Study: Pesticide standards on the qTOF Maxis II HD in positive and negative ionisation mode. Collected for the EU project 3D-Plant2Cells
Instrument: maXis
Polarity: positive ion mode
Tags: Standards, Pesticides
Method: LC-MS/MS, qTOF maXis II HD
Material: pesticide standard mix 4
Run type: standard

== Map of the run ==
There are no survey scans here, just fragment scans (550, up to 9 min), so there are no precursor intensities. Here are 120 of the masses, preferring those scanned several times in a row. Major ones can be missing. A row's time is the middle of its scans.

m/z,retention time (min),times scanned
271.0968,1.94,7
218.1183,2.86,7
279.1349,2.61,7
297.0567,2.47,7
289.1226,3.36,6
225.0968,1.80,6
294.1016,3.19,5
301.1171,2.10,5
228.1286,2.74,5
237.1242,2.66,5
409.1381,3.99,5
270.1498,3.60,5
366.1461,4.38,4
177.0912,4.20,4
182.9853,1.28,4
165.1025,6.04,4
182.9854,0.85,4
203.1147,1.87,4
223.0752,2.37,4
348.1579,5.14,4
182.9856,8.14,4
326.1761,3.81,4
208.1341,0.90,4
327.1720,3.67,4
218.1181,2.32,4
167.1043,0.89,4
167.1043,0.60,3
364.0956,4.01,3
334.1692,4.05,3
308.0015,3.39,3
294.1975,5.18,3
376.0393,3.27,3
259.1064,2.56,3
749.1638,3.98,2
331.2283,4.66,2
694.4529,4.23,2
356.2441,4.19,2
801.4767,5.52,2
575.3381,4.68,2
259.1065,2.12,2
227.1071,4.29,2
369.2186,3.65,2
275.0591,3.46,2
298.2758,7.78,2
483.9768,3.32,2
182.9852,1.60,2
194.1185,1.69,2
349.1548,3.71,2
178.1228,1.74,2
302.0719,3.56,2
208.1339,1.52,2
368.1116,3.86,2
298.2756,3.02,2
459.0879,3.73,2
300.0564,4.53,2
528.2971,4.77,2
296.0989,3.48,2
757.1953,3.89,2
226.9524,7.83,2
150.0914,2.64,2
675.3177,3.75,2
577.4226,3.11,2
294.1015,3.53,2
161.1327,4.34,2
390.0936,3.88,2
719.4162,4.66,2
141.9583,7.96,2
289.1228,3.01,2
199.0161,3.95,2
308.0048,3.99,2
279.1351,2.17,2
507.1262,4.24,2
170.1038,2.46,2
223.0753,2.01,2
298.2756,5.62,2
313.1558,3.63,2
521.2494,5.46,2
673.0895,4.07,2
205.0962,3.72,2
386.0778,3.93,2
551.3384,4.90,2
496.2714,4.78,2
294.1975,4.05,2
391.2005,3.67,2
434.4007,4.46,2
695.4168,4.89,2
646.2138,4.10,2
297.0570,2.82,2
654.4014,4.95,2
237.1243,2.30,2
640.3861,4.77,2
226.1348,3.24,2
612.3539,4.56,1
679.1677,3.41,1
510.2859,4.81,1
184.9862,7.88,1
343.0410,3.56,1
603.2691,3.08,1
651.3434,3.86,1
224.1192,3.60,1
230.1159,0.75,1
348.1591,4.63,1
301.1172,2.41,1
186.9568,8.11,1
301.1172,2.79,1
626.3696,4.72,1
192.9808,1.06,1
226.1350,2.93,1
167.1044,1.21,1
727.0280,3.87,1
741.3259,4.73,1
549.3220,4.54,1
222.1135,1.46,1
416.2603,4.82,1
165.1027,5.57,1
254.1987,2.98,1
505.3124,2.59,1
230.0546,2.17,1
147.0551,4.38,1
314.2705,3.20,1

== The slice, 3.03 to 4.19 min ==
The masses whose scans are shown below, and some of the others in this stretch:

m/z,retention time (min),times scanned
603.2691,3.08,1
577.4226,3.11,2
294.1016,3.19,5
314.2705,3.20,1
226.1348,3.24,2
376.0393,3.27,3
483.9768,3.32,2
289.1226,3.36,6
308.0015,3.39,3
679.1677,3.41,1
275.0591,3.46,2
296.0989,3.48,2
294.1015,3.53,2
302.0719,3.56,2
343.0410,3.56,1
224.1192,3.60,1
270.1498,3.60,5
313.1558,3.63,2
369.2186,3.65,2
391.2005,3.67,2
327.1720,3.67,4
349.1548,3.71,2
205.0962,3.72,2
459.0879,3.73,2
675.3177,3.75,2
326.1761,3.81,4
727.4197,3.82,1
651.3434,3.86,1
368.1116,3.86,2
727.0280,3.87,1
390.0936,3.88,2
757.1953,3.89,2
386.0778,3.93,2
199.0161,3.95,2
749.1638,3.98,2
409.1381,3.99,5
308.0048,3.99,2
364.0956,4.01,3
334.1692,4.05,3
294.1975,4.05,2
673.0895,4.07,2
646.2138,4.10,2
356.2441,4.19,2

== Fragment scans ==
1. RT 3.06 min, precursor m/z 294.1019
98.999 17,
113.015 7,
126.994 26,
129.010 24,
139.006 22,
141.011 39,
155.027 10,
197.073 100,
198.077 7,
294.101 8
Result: Tentatively Triadimefon, CC(C)(C)C(=O)C(Oc1ccc(Cl)cc1)n1cncn1 (C14H16ClN3O2, [M+H]+).
Ranked candidates for C14H16ClN3O2 [M+H]+:
- Triadimefon, CC(C)(C)C(=O)C(Oc1ccc(Cl)cc1)n1cncn1 0.68
- not listed 0.32
Annotated peaks:
- 98.999 = C5H4Cl+
- 113.015 = C6H6Cl+
- 126.994 = C6H4ClO+
- 129.010 = C6H6ClO+
- 139.006 = C6H4ClN2+
- 141.011 = C7H6ClO+
- 155.027 = C8H8ClO+
- 197.073 = C11H14ClO+ (C3H3N3O lost)
- 294.101 = C14H17ClN3O2+ (precursor)

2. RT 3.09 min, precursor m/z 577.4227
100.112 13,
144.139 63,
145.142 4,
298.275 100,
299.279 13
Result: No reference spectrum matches. Candidate ion formulas, none certain: C33H57N2O6+ 0.65. Under C33H57N2O6+: fragments: 298.275 C18H36NO2+, 144.139 C8H18NO+, 100.112 C6H14N+.

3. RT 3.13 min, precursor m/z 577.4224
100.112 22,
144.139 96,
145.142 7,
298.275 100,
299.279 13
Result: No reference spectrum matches. Candidate ion formulas, none certain: C33H57N2O6+ 0.73. Under C33H57N2O6+: assigned product ions: 298.275 C18H36NO2+, 144.139 C8H18NO+, 100.112 C6H14N+.

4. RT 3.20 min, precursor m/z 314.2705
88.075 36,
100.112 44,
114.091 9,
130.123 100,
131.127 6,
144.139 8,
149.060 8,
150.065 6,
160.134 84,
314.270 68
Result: Tentatively CCCN(CC)CC1COC2(CCC(C(C)(C)CO)CC2)O1 or a related isomer (C18H35NO3, [M+H]+).
Annotated peaks:
- 88.075 = C4H10NO+
- 100.112 = C6H14N+
- 114.091 = C6H12NO+
- 130.123 = C7H16NO+
- 144.139 = C8H18NO+
- 160.134 = C8H18NO2+
- 314.270 = C18H36NO3+ (precursor)

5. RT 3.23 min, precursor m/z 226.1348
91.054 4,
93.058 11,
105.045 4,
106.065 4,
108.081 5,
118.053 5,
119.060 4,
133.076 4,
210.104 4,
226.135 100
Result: Putatively Cyprodinil (C14H15N3, [M+H]+): Cc1cc(C2CC2)nc(Nc2ccccc2)n1.
Annotated peaks:
- 91.054 = C7H7+
- 93.058 = C6H7N+•
- 106.065 = C7H8N+
- 108.081 = C7H10N+
- 118.053 = C7H6N2+•
- 119.060 = C7H7N2+
- 133.076 = C8H9N2+ from *c1nc(C)cc(C2CC2)n1
- 210.104 = C13H12N3+ (CH4 lost)
- 226.135 = C14H16N3+ (precursor)

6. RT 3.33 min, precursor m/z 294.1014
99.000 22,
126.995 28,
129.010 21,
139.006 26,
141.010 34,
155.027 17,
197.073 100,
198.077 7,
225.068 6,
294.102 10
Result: Tentatively Triadimefon, CC(C)(C)C(=O)C(Oc1ccc(Cl)cc1)n1cncn1 (C14H16ClN3O2, [M+H]+).
Ranked candidates for C14H16ClN3O2 [M+H]+:
- Triadimefon, CC(C)(C)C(=O)C(Oc1ccc(Cl)cc1)n1cncn1 0.68
- not listed 0.32
Annotated peaks:
- 99.000 = C5H4Cl+
- 126.995 = C6H4ClO+
- 129.010 = C6H6ClO+
- 139.006 = C6H4ClN2+
- 141.010 = C7H6ClO+
- 155.027 = C8H8ClO+
- 197.073 = C11H14ClO+ (C3H3N3O lost)
- 225.068 = C12H14ClO2+ (C2H3N3 lost)
- 294.102 = C14H17ClN3O2+ (precursor)

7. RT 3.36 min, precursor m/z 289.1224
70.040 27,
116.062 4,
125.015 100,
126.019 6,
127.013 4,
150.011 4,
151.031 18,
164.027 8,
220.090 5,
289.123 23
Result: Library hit: Myclobutanil; C15H17ClN4; [M+H]+; CCCCC(C#N)(Cn1cncn1)c1ccc(Cl)cc1.
Annotated peaks:
- 125.015 = C7H6Cl+ chlorobenzyl
- 150.011 = C8H5ClN+
- 151.031 = C9H8Cl+
- 164.027 = C9H7ClN+
- 289.123 = C15H18ClN4+ (precursor)

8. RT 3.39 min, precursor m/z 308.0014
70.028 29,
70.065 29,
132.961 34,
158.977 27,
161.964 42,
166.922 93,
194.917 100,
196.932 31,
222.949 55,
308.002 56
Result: Reads as inorganic or metal-containing ion.

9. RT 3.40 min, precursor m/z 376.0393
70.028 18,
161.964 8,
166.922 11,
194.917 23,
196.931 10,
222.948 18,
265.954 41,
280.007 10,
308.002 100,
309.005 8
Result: [M+H]+ of C15H16Cl3N3O2. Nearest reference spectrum Prochloraz, c1(Cl)cc(Cl)cc(Cl)c1OCCN(CCC)C(=O)n1ccnc1; the fit is partial, so an isomer is as likely.
Annotated peaks:
- 70.028 = C3H4NO+
- 222.948 = C8H6Cl3O+
- 265.954 = C9H7Cl3NO2+
- 280.007 = C11H13Cl3NO+ (C4H4N2O lost)
- 308.002 = C12H13Cl3NO2+ (C3H4N2 lost)

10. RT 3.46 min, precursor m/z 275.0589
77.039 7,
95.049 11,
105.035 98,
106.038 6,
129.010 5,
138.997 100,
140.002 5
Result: Ion C14H12ClN2O2+, likely [M+H]+ of C14H11ClN2O2; structure open.

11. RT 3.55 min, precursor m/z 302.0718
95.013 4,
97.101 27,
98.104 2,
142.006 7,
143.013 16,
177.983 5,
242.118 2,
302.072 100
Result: Likely Fenhexamid, CC1(C(=O)Nc2ccc(O)c(Cl)c2Cl)CCCCC1 (C14H17Cl2NO2, [M+H]+).
Ranked candidates for C14H17Cl2NO2 [M+H]+:
- Fenhexamid, CC1(C(=O)Nc2ccc(O)c(Cl)c2Cl)CCCCC1 0.72
- CC1(C(=O)Nc2cc(Cl)c(O)c(Cl)c2)CCCCC1 0.10
- not listed 0.18
Annotated peaks:
- 95.013 = C5H3O2+
- 97.101 = C7H13+ from *C1(C)CCCCC1
- 142.006 = C6H5ClNO+
- 177.983 = C6H6Cl2NO+ from *Nc1ccc(O)c(Cl)c1Cl
- 302.072 = C14H18Cl2NO2+ (precursor)

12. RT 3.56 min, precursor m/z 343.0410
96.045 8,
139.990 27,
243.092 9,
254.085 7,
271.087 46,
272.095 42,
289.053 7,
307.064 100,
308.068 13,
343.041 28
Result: Putatively Boscalid (C18H12Cl2N2O, [M+H]+): O=C(Nc1ccccc1-c1ccc(Cl)cc1)c1cccnc1Cl.
Annotated peaks:
- 139.990 = C6H3ClNO+ from *C(=O)c1cccnc1Cl
- 243.092 = C17H11N2+ (CH2Cl2O lost)
- 289.053 = C18H10ClN2+
- 307.064 = C18H12ClN2O+ (HCl lost)
- 343.041 = C18H13Cl2N2O+ (precursor)

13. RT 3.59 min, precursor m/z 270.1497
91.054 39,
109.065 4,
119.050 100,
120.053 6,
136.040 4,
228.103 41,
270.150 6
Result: C17H19NO2, [M+H]+, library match (level 2). SMILES Cc1ccccc1C(=O)Nc1cccc(OC(C)C)c1.
Annotated peaks:
- 91.054 = C7H7+ from *c1ccccc1C
- 109.065 = C7H9O+
- 119.050 = C8H7O+ from *C(=O)c1ccccc1C
- 136.040 = C7H6NO2+
- 228.103 = C14H14NO2+ (C3H6 lost)
- 270.150 = C17H20NO2+ (precursor)

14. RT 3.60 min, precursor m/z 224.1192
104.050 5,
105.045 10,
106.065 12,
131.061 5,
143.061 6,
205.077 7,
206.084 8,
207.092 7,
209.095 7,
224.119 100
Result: Neutral formula C14H13N3 ([M+H]+); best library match Mepanipyrim, SMILES CC#Cc1cc(C)nc(Nc2ccccc2)n1.
Annotated peaks:
- 104.050 = C7H6N+
- 105.045 = C6H5N2+
- 106.065 = C7H8N+
- 131.061 = C8H7N2+ from *c1nc(C)cc(C#CC)n1
- 143.061 = C9H7N2+ (C5H7N lost)
- 206.084 = C14H10N2+•
- 207.092 = C14H11N2+ (NH3 lost)
- 209.095 = C13H11N3+•
- 224.119 = C14H14N3+ (precursor)

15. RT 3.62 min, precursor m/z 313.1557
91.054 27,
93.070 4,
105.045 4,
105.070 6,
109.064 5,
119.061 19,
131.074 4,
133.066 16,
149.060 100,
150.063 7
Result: Ion C18H21N2O3+, likely [M+H]+ of C18H20N2O3; structure open.
Annotated peaks:
- 91.054 = C7H7+
- 105.045 = C6H5N2+
- 105.070 = C8H9+
- 109.064 = C7H9O+
- 119.061 = C7H7N2+
- 133.066 = C9H9O+
- 149.060 = C9H9O2+

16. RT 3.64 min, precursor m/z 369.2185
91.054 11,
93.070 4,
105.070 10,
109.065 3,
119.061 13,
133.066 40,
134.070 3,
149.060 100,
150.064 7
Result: Level 2: Methoxyfenozide | C22H28N2O3 | [M+H]+ | COc1cccc(C(=O)NN(C(=O)c2cc(C)cc(C)c2)C(C)(C)C)c1C.
Annotated peaks:
- 91.054 = C7H7+
- 93.070 = C7H9+
- 105.070 = C8H9+ from *c1cc(C)cc(C)c1
- 119.061 = C7H7N2+
- 133.066 = C9H9O+ from *C(=O)c1cc(C)cc(C)c1
- 149.060 = C9H9O2+ from *C(=O)c1cccc(OC)c1C

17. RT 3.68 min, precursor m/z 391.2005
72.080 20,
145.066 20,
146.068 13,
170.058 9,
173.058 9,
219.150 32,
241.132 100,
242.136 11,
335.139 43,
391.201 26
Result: Elutes with scan 16, and together they fit one molecule, C22H28N2O3, as [M+H]+ there and [M+Na]+ here. C22H28N2O3, seen as [M+Na]+; assigned to Methoxyfenozide, COc1cccc(C(=O)NN(C(=O)c2cc(C)cc(C)c2)C(C)(C)C)c1C.
Ranked candidates for C22H28N2O3 [M+Na]+:
- Methoxyfenozide, COc1cccc(C(=O)NN(C(=O)c2cc(C)cc(C)c2)C(C)(C)C)c1C 1.00
- not listed 0.00
Annotated peaks:
- 72.080 = C4H10N+
- 145.066 = C10H9O+
- 170.058 = C9H9NNaO+
- 173.058 = C9H10NaO2+
- 219.150 = C13H19N2O+ from *NN(C(=O)c1cc(C)cc(C)c1)C(C)(C)C
- 241.132 = C13H18N2NaO+
- 391.201 = C22H28N2NaO3+ (precursor)

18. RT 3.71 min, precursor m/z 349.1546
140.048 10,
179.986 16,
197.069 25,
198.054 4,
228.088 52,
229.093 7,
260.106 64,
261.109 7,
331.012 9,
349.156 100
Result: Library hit: Dimoxystrobin; C19H22N2O3; [M+Na]+; c1(C)ccc(C)cc1OCc1ccccc1C(=NOC)C(=O)NC. No standard was run, so an isomer is possible.
Annotated peaks:
- 140.048 = C8H7NNa+
- 197.069 = C10H10N2NaO+
- 198.054 = C10H9NNaO2+
- 228.088 = C11H13N2NaO2+•
- 260.106 = C16H15NNaO+ (C3H7NO2 lost)
- 349.156 = C19H22N2NaO3+ (precursor)

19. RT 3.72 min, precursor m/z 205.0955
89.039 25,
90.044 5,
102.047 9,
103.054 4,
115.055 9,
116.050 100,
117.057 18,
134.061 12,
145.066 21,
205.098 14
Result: Ion C11H13N2O2+, likely [M+H]+ of C11H12N2O2; structure open.
Annotated peaks:
- 89.039 = C7H5+
- 103.054 = C8H7+
- 115.055 = C9H7+ (C2H6N2O2 lost)
- 116.050 = C8H6N+ (C3H7NO2 lost)
- 117.057 = C8H7N+•
- 134.061 = C8H8NO+ (C3H5NO lost)
- 145.066 = C10H9O+ (CH4N2O lost)
- 205.098 = C11H13N2O2+ (precursor)

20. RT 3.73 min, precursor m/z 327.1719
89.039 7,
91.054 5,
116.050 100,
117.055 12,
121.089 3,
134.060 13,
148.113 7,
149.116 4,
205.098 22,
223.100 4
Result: Elutes with scan 18, and together they fit one molecule, C19H22N2O3, as [M+Na]+ there and [M+H]+ here. [M+H]+ of C19H22N2O3. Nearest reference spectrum Dimoxystrobin, c1(C)ccc(C)cc1OCc1ccccc1C(=NOC)C(=O)NC; the fit is partial, so an isomer is as likely.
Annotated peaks:
- 89.039 = C7H5+
- 91.054 = C7H7+
- 116.050 = C8H6N+

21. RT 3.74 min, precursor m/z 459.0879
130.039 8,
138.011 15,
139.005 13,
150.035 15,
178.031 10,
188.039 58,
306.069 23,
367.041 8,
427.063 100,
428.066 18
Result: C21H16ClFN4O5, [M+H]+: fluoxastrobin or an isomer (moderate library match). CON=C(C1=NOCCO1)c1ccccc1Oc1ncnc(Oc2ccccc2Cl)c1F.
Annotated peaks:
- 150.035 = C8H5FNO+
- 178.031 = C9H5FNO2+
- 188.039 = C7H8ClFN3+
- 367.041 = C18H9ClFN4O2+ (C3H8O3 lost)
- 427.063 = C20H13ClFN4O4+ (CH4O lost)

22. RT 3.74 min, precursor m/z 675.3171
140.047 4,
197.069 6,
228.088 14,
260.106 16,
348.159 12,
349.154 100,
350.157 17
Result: Likely Dimoxystrobin, CNC(=O)C(=NOC)c1ccccc1COc1cc(C)ccc1C (C19H22N2O3, [2M+Na]+). This ion alone may not settle the call.
Annotated peaks:
- 140.047 = C8H7NNa+
- 197.069 = C10H10N2NaO+
- 228.088 = C10H14NO5+
- 260.106 = C16H15NNaO+
- 349.154 = C19H22N2NaO3+

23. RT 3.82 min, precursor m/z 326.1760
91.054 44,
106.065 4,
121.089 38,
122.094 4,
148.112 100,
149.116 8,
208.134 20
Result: [M+H]+ of C20H23NO3; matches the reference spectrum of COC(=O)C(C)N(C(=O)Cc1ccccc1)c1c(C)cccc1C.
Annotated peaks:
- 91.054 = C7H7+ benzyl/tropylium
- 106.065 = C7H8N+
- 121.089 = C8H11N+•
- 148.112 = C10H14N+
- 208.134 = C12H18NO2+ from *N(c1c(C)cccc1C)C(C)C(=O)OC

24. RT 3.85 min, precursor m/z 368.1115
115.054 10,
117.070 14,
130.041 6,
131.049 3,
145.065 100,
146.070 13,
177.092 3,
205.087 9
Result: [M+H]+ of Picoxystrobin (C18H16F3NO4); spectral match. COC=C(C(=O)OC)c1ccccc1COc1cccc(C(F)(F)F)n1.
Annotated peaks:
- 115.054 = C9H7+
- 117.070 = C9H9+
- 131.049 = C9H7O+
- 145.065 = C10H9O+

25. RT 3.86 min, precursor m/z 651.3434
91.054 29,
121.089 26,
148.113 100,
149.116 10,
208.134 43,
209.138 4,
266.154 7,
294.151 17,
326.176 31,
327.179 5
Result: Comes out with scan 23, and together they fit one molecule, C20H23NO3, as [M+H]+ there and [2M+H]+ here. Without that clue: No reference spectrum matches. Formula: undetermined. Low-mass fragments fit 148.113 C10H14N+, 91.054 C7H7+.

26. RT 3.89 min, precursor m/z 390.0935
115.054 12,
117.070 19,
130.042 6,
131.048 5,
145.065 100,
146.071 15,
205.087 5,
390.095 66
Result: Elutes with scan 24, and the two masses fit one molecule, C18H16F3NO4, as [M+H]+ there and [M+Na]+ here. [M+Na]+ of Picoxystrobin (C18H16F3NO4); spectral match. COC=C(C(=O)OC)c1ccccc1COc1cccc(C(F)(F)F)n1.
Annotated peaks:
- 115.054 = C9H7+
- 117.070 = C9H9+
- 131.048 = C4H9FNaO2+
- 145.065 = C10H9O+
- 390.095 = C18H16F3NNaO4+ (precursor)

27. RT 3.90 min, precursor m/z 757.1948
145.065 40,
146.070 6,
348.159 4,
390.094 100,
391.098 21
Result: Appears at about the same time as scan 24, and together they fit one molecule, C18H16F3NO4, as [M+H]+ there and [2M+Na]+ here. Tentatively Picoxystrobin, COC=C(C(=O)OC)c1ccccc1COc1cccc(C(F)(F)F)n1 (C18H16F3NO4, [2M+Na]+). This ion alone may not settle the call.

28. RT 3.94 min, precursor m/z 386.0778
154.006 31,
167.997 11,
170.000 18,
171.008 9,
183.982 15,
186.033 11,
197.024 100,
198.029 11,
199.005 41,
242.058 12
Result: Level 2: Benzoximate | C18H18ClNO5 | [M+Na]+ | CCON=C(OC(=O)c1ccccc1)c1c(OC)ccc(Cl)c1OC A positional isomer or stereoisomer could give the same spectrum.
Annotated peaks:
- 154.006 = C7H5ClNO+
- 167.997 = C8H5ClO2+•
- 170.000 = C7H5ClNO2+

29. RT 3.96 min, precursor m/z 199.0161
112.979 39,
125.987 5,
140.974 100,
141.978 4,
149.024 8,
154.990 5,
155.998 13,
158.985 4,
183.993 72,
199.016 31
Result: Tentatively 3-chloro-2,6-dimethoxybenzoic acid, COc1ccc(Cl)c(OC)c1C(=O)O (C9H9ClO4, [M+H-H2O]+).
Ranked candidates for C9H9ClO4 [M+H-H2O]+:
- 3-chloro-2,6-dimethoxybenzoic acid, COc1ccc(Cl)c(OC)c1C(=O)O 0.57
- not listed 0.43
Annotated peaks:
- 112.979 = C5H2ClO+ (C4H6O2 lost)
- 149.024 = C8H5O3+ (CH3Cl lost)
- 154.990 = C7H4ClO2+ (C2H4O lost)
- 155.998 = C7H5ClO2+•
- 158.985 = C6H4ClO3+ (C3H4 lost)
- 183.993 = C8H5ClO3+•
- 199.016 = C9H8ClO3+ (precursor)

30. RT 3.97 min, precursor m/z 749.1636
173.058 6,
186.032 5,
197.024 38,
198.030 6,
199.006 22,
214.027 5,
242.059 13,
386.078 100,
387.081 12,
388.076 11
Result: Appears at about the same time as scan 28, and together they fit one molecule, C18H18ClNO5, as [M+Na]+ there and [2M+Na]+ here. Tentatively Benzoximate, CCON=C(OC(=O)c1ccccc1)c1c(OC)ccc(Cl)c1OC or a related isomer (C18H18ClNO5, [2M+Na]+). Class: Benzene and substituted derivatives. This ion alone may not settle the call.
Annotated peaks:
- 173.058 = C9H10NaO2+

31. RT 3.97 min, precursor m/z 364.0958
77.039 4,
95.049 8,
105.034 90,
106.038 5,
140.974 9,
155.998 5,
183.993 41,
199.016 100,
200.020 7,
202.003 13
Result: Elutes with scan 28, and together they fit one molecule, C18H18ClNO5, as [M+Na]+ there and [M+H]+ here. Neutral formula C18H18ClNO5 ([M+H]+); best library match Benzoximate, SMILES CCON=C(OC(=O)c1ccccc1)c1c(OC)ccc(Cl)c1OC.
Annotated peaks:
- 77.039 = C6H5+ phenyl
- 95.049 = C6H7O+
- 105.034 = C7H5O+ benzoyl
- 183.993 = C8H5ClO3+•
- 199.016 = C9H8ClO3+
- 202.003 = C8H7ClO4+•

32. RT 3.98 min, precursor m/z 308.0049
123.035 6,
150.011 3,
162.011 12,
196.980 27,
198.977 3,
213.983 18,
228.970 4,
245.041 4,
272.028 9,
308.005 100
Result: C15H8Cl2FNO, seen as [M+H]+; assigned to Quinoxyfen, Fc1ccc(Oc2ccnc3cc(Cl)cc(Cl)c23)cc1.
Ranked candidates for C15H8Cl2FNO [M+H]+:
- Quinoxyfen, Fc1ccc(Oc2ccnc3cc(Cl)cc(Cl)c23)cc1 0.98
- not listed 0.02
Annotated peaks:
- 213.983 = C9H6Cl2NO+ from *Oc1ccnc2cc(Cl)cc(Cl)c12
- 245.041 = C14H9ClFN+•
- 272.028 = C15H8ClFNO+ (HCl lost)
- 308.005 = C15H9Cl2FNO+ (precursor)

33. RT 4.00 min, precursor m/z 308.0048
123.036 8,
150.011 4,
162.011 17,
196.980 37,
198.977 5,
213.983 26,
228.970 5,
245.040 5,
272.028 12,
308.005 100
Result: C15H8Cl2FNO, seen as [M+H]+; assigned to Quinoxyfen, Fc1ccc(Oc2ccnc3cc(Cl)cc(Cl)c23)cc1.
Ranked candidates for C15H8Cl2FNO [M+H]+:
- Quinoxyfen, Fc1ccc(Oc2ccnc3cc(Cl)cc(Cl)c23)cc1 0.98
- not listed 0.02
Annotated peaks:
- 150.011 = C8H5ClN+
- 162.011 = C9H5ClN+
- 213.983 = C9H6Cl2NO+ from *Oc1ccnc2cc(Cl)cc(Cl)c12
- 245.040 = C14H9ClFN+•
- 272.028 = C15H8ClFNO+ (HCl lost)
- 308.005 = C15H9Cl2FNO+ (precursor)

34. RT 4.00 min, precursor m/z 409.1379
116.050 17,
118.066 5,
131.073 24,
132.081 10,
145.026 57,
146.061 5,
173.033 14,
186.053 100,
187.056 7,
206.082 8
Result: Likely Trifloxystrobin, CON=C(C(=O)OC)c1ccccc1CON=C(C)c1cccc(C(F)(F)F)c1 (C20H19F3N2O4, [M+H]+).
Ranked candidates for C20H19F3N2O4 [M+H]+:
- Trifloxystrobin, CON=C(C(=O)OC)c1ccccc1CON=C(C)c1cccc(C(F)(F)F)c1 0.78
- not listed 0.22
Annotated peaks:
- 118.066 = C8H8N+
- 131.073 = C9H9N+•
- 132.081 = C9H10N+
- 145.026 = C7H4F3+ from *c1cccc(C(F)(F)F)c1
- 173.033 = C7H4F3N2+
- 186.053 = C9H7F3N+ from *N=C(C)c1cccc(C(F)(F)F)c1

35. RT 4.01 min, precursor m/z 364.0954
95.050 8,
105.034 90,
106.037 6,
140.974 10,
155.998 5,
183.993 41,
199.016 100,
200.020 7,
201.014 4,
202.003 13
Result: Elutes with scan 28, and together they fit one molecule, C18H18ClNO5, as [M+Na]+ there and [M+H]+ here. [M+H]+ of Benzoximate (C18H18ClNO5); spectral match. CCON=C(OC(=O)c1ccccc1)c1c(OC)ccc(Cl)c1OC.
Annotated peaks:
- 95.050 = C6H7O+
- 105.034 = C7H5O+ benzoyl
- 183.993 = C8H5ClO3+•
- 199.016 = C9H8ClO3+
- 202.003 = C8H7ClO4+•

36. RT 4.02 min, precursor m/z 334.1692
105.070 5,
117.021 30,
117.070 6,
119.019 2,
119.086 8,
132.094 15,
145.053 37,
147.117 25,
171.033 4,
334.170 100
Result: Level 2: Tebufenpyrad | C18H24ClN3O | [M+H]+ | CCc1nn(C)c(C(=O)NCc2ccc(C(C)(C)C)cc2)c1Cl.
Annotated peaks:
- 105.070 = C8H9+
- 117.021 = C4H6ClN2+
- 117.070 = C9H9+
- 119.086 = C9H11+
- 132.094 = C10H12+•
- 145.053 = C6H10ClN2+ from *c1c(Cl)c(CC)nn1C
- 147.117 = C11H15+ from *Cc1ccc(C(C)(C)C)cc1
- 171.033 = C7H8ClN2O+ from *C(=O)c1c(Cl)c(CC)nn1C
- 334.170 = C18H25ClN3O+ (precursor)

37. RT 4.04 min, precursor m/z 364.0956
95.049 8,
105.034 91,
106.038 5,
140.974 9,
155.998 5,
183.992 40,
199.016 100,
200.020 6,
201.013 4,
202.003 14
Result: Appears at about the same time as scan 28, and together they fit one molecule, C18H18ClNO5, as [M+Na]+ there and [M+H]+ here. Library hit: Benzoximate; C18H18ClNO5; [M+H]+; CCON=C(OC(=O)c1ccccc1)c1c(OC)ccc(Cl)c1OC.
Annotated peaks:
- 95.049 = C6H7O+
- 105.034 = C7H5O+ benzoyl
- 183.992 = C8H5ClO3+•
- 199.016 = C9H8ClO3+
- 202.003 = C8H7ClO4+•

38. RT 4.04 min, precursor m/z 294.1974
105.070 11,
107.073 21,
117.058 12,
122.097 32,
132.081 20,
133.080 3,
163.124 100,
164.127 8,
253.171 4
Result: Level 2: Amitraz | C19H23N3 | [M+H]+ | Cc1ccc(N=CN(C)C=Nc2ccc(C)cc2C)c(C)c1.
Annotated peaks:
- 105.070 = C8H9+ from *c1ccc(C)cc1C
- 107.073 = C7H9N+•
- 117.058 = C8H7N+•
- 122.097 = C8H12N+
- 132.081 = C9H10N+ from *C=Nc1ccc(C)cc1C
- 163.124 = C10H15N2+ from *N(C)C=Nc1ccc(C)cc1C
- 253.171 = C17H21N2+ (C2H3N lost)

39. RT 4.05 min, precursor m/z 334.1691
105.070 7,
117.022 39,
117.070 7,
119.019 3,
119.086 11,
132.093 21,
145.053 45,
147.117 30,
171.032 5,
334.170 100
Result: C18H24ClN3O, seen as [M+H]+. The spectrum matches Tebufenpyrad, CCc1nn(C)c(C(=O)NCc2ccc(C(C)(C)C)cc2)c1Cl (MSI level 2).
Annotated peaks:
- 105.070 = C8H9+
- 117.022 = C4H6ClN2+
- 117.070 = C9H9+
- 119.086 = C9H11+
- 132.093 = C10H12+•
- 145.053 = C6H10ClN2+ from *c1c(Cl)c(CC)nn1C
- 147.117 = C11H15+ from *Cc1ccc(C(C)(C)C)cc1
- 171.032 = C7H8ClN2O+ from *C(=O)c1c(Cl)c(CC)nn1C
- 334.170 = C18H25ClN3O+ (precursor)

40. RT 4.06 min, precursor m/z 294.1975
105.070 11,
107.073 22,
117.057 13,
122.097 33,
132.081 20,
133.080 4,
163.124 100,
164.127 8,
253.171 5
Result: Level 2: Amitraz | C19H23N3 | [M+H]+ | Cc1ccc(N=CN(C)C=Nc2ccc(C)cc2C)c(C)c1.
Annotated peaks:
- 105.070 = C8H9+ from *c1ccc(C)cc1C
- 107.073 = C7H9N+•
- 117.057 = C8H7N+•
- 122.097 = C8H12N+
- 132.081 = C9H10N+ from *C=Nc1ccc(C)cc1C
- 163.124 = C10H15N2+ from *N(C)C=Nc1ccc(C)cc1C
- 253.171 = C17H21N2+ (C2H3N lost)

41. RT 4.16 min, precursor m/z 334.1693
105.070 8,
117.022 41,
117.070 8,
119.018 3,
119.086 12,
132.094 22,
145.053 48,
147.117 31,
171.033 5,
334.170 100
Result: Level 2: Tebufenpyrad | C18H24ClN3O | [M+H]+ | CCc1nn(C)c(C(=O)NCc2ccc(C(C)(C)C)cc2)c1Cl.
Annotated peaks:
- 105.070 = C8H9+
- 117.022 = C4H6ClN2+
- 117.070 = C9H9+
- 119.086 = C9H11+
- 132.094 = C10H12+•
- 145.053 = C6H10ClN2+ from *c1c(Cl)c(CC)nn1C
- 147.117 = C11H15+ from *Cc1ccc(C(C)(C)C)cc1
- 171.033 = C7H8ClN2O+ from *C(=O)c1c(Cl)c(CC)nn1C
- 334.170 = C18H25ClN3O+ (precursor)

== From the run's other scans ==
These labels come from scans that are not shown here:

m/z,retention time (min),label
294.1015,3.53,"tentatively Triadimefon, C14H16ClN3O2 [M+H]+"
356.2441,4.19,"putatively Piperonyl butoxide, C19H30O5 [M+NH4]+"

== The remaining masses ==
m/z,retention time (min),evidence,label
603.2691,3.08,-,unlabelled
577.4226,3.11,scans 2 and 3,unlabelled
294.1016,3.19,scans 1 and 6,"tentatively Triadimefon, C14H16ClN3O2 [M+H]+"
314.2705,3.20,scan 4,"tentatively CCCN(CC)CC1COC2(CCC(C(C)(C)CO)CC2)O1 or an isomer, C18H35NO3 [M+H]+"
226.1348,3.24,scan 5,"putatively Cyprodinil, C14H15N3 [M+H]+"
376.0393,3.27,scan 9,"tentatively Prochloraz or an isomer, C15H16Cl3N3O2 [M+H]+"
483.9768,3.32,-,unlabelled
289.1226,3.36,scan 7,"putatively Myclobutanil, C15H17ClN4 [M+H]+"
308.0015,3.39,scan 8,probably an inorganic or metal-containing ion
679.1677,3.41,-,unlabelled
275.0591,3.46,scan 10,probably C14H11ClN2O2 [M+H]+
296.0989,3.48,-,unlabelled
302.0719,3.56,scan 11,"likely Fenhexamid, C14H17Cl2NO2 [M+H]+"
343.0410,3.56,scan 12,"putatively Boscalid, C18H12Cl2N2O [M+H]+"
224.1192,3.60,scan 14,"putatively Mepanipyrim, C14H13N3 [M+H]+"
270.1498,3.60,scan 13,"putatively Cc1ccccc1C(=O)Nc1cccc(OC(C)C)c1, C17H19NO2 [M+H]+"
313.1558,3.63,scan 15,probably C18H20N2O3 [M+H]+
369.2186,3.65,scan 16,"putatively Methoxyfenozide, C22H28N2O3 [M+H]+"
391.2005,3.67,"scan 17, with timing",probably [M+Na]+ of the molecule that gives 369.2186 (putatively Methoxyfenozide)
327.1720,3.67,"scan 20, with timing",probably [M+H]+ of the molecule that gives 349.1548 (putatively Dimoxystrobin)
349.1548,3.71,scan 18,"putatively Dimoxystrobin, C19H22N2O3 [M+Na]+"
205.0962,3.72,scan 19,probably C11H12N2O2 [M+H]+
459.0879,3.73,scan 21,"tentatively fluoxastrobin or an isomer, C21H16ClFN4O5 [M+H]+"
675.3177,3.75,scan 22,"likely Dimoxystrobin, C19H22N2O3 [2M+Na]+"
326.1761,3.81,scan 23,"putatively COC(=O)C(C)N(C(=O)Cc1ccccc1)c1c(C)cccc1C, C20H23NO3 [M+H]+"
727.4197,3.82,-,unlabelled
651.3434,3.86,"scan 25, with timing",probably [2M+H]+ of the molecule that gives 326.1761 (putatively COC(=O)C(C)N(C(=O)Cc1ccccc1)c1c(C)cccc1C)
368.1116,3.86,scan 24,"putatively Picoxystrobin, C18H16F3NO4 [M+H]+"
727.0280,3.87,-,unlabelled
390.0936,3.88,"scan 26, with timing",probably [M+Na]+ of the molecule that gives 368.1116 (putatively Picoxystrobin)
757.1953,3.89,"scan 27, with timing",probably [2M+Na]+ of the molecule that gives 368.1116 (putatively Picoxystrobin)
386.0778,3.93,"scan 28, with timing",probably [M+Na]+ of the molecule that gives 364.0956 (putatively Benzoximate)
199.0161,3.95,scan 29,"tentatively 3-chloro-2,6-dimethoxybenzoic acid, C9H9ClO4 [M+H-H2O]+"
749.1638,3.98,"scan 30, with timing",probably [2M+Na]+ of the molecule that gives 364.0956 (putatively Benzoximate)
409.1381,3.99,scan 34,"likely Trifloxystrobin, C20H19F3N2O4 [M+H]+"
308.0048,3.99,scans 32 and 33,"Quinoxyfen, C15H8Cl2FNO [M+H]+"
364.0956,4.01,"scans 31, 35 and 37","putatively Benzoximate, C18H18ClNO5 [M+H]+"
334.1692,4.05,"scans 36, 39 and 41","putatively Tebufenpyrad, C18H24ClN3O [M+H]+"
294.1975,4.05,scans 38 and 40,"putatively Amitraz, C19H23N3 [M+H]+"
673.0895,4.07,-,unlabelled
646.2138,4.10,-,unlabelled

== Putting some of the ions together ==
- At 3.65 min, 2 masses probably come from one molecule, putatively Methoxyfenozide (C22H28N2O3): 369.2186 [M+H]+ and 391.2005 [M+Na]+.
- At 3.71 min, 2 masses probably come from one molecule, putatively Dimoxystrobin (C19H22N2O3): 349.1548 [M+Na]+ and 327.1720 [M+H]+.
- At 3.81 min, 2 masses probably come from one molecule, putatively COC(=O)C(C)N(C(=O)Cc1ccccc1)c1c(C)cccc1C (C20H23NO3): 326.1761 [M+H]+ and 651.3434 [2M+H]+.
- At 3.86 min, 3 masses probably come from one molecule, putatively Picoxystrobin (C18H16F3NO4): 368.1116 [M+H]+, 390.0936 [M+Na]+ and 757.1953 [2M+Na]+.
- At 4.01 min, 3 masses probably come from one molecule, putatively Benzoximate (C18H18ClNO5): 364.0956 [M+H]+, 386.0778 [M+Na]+ and 749.1638 [2M+Na]+.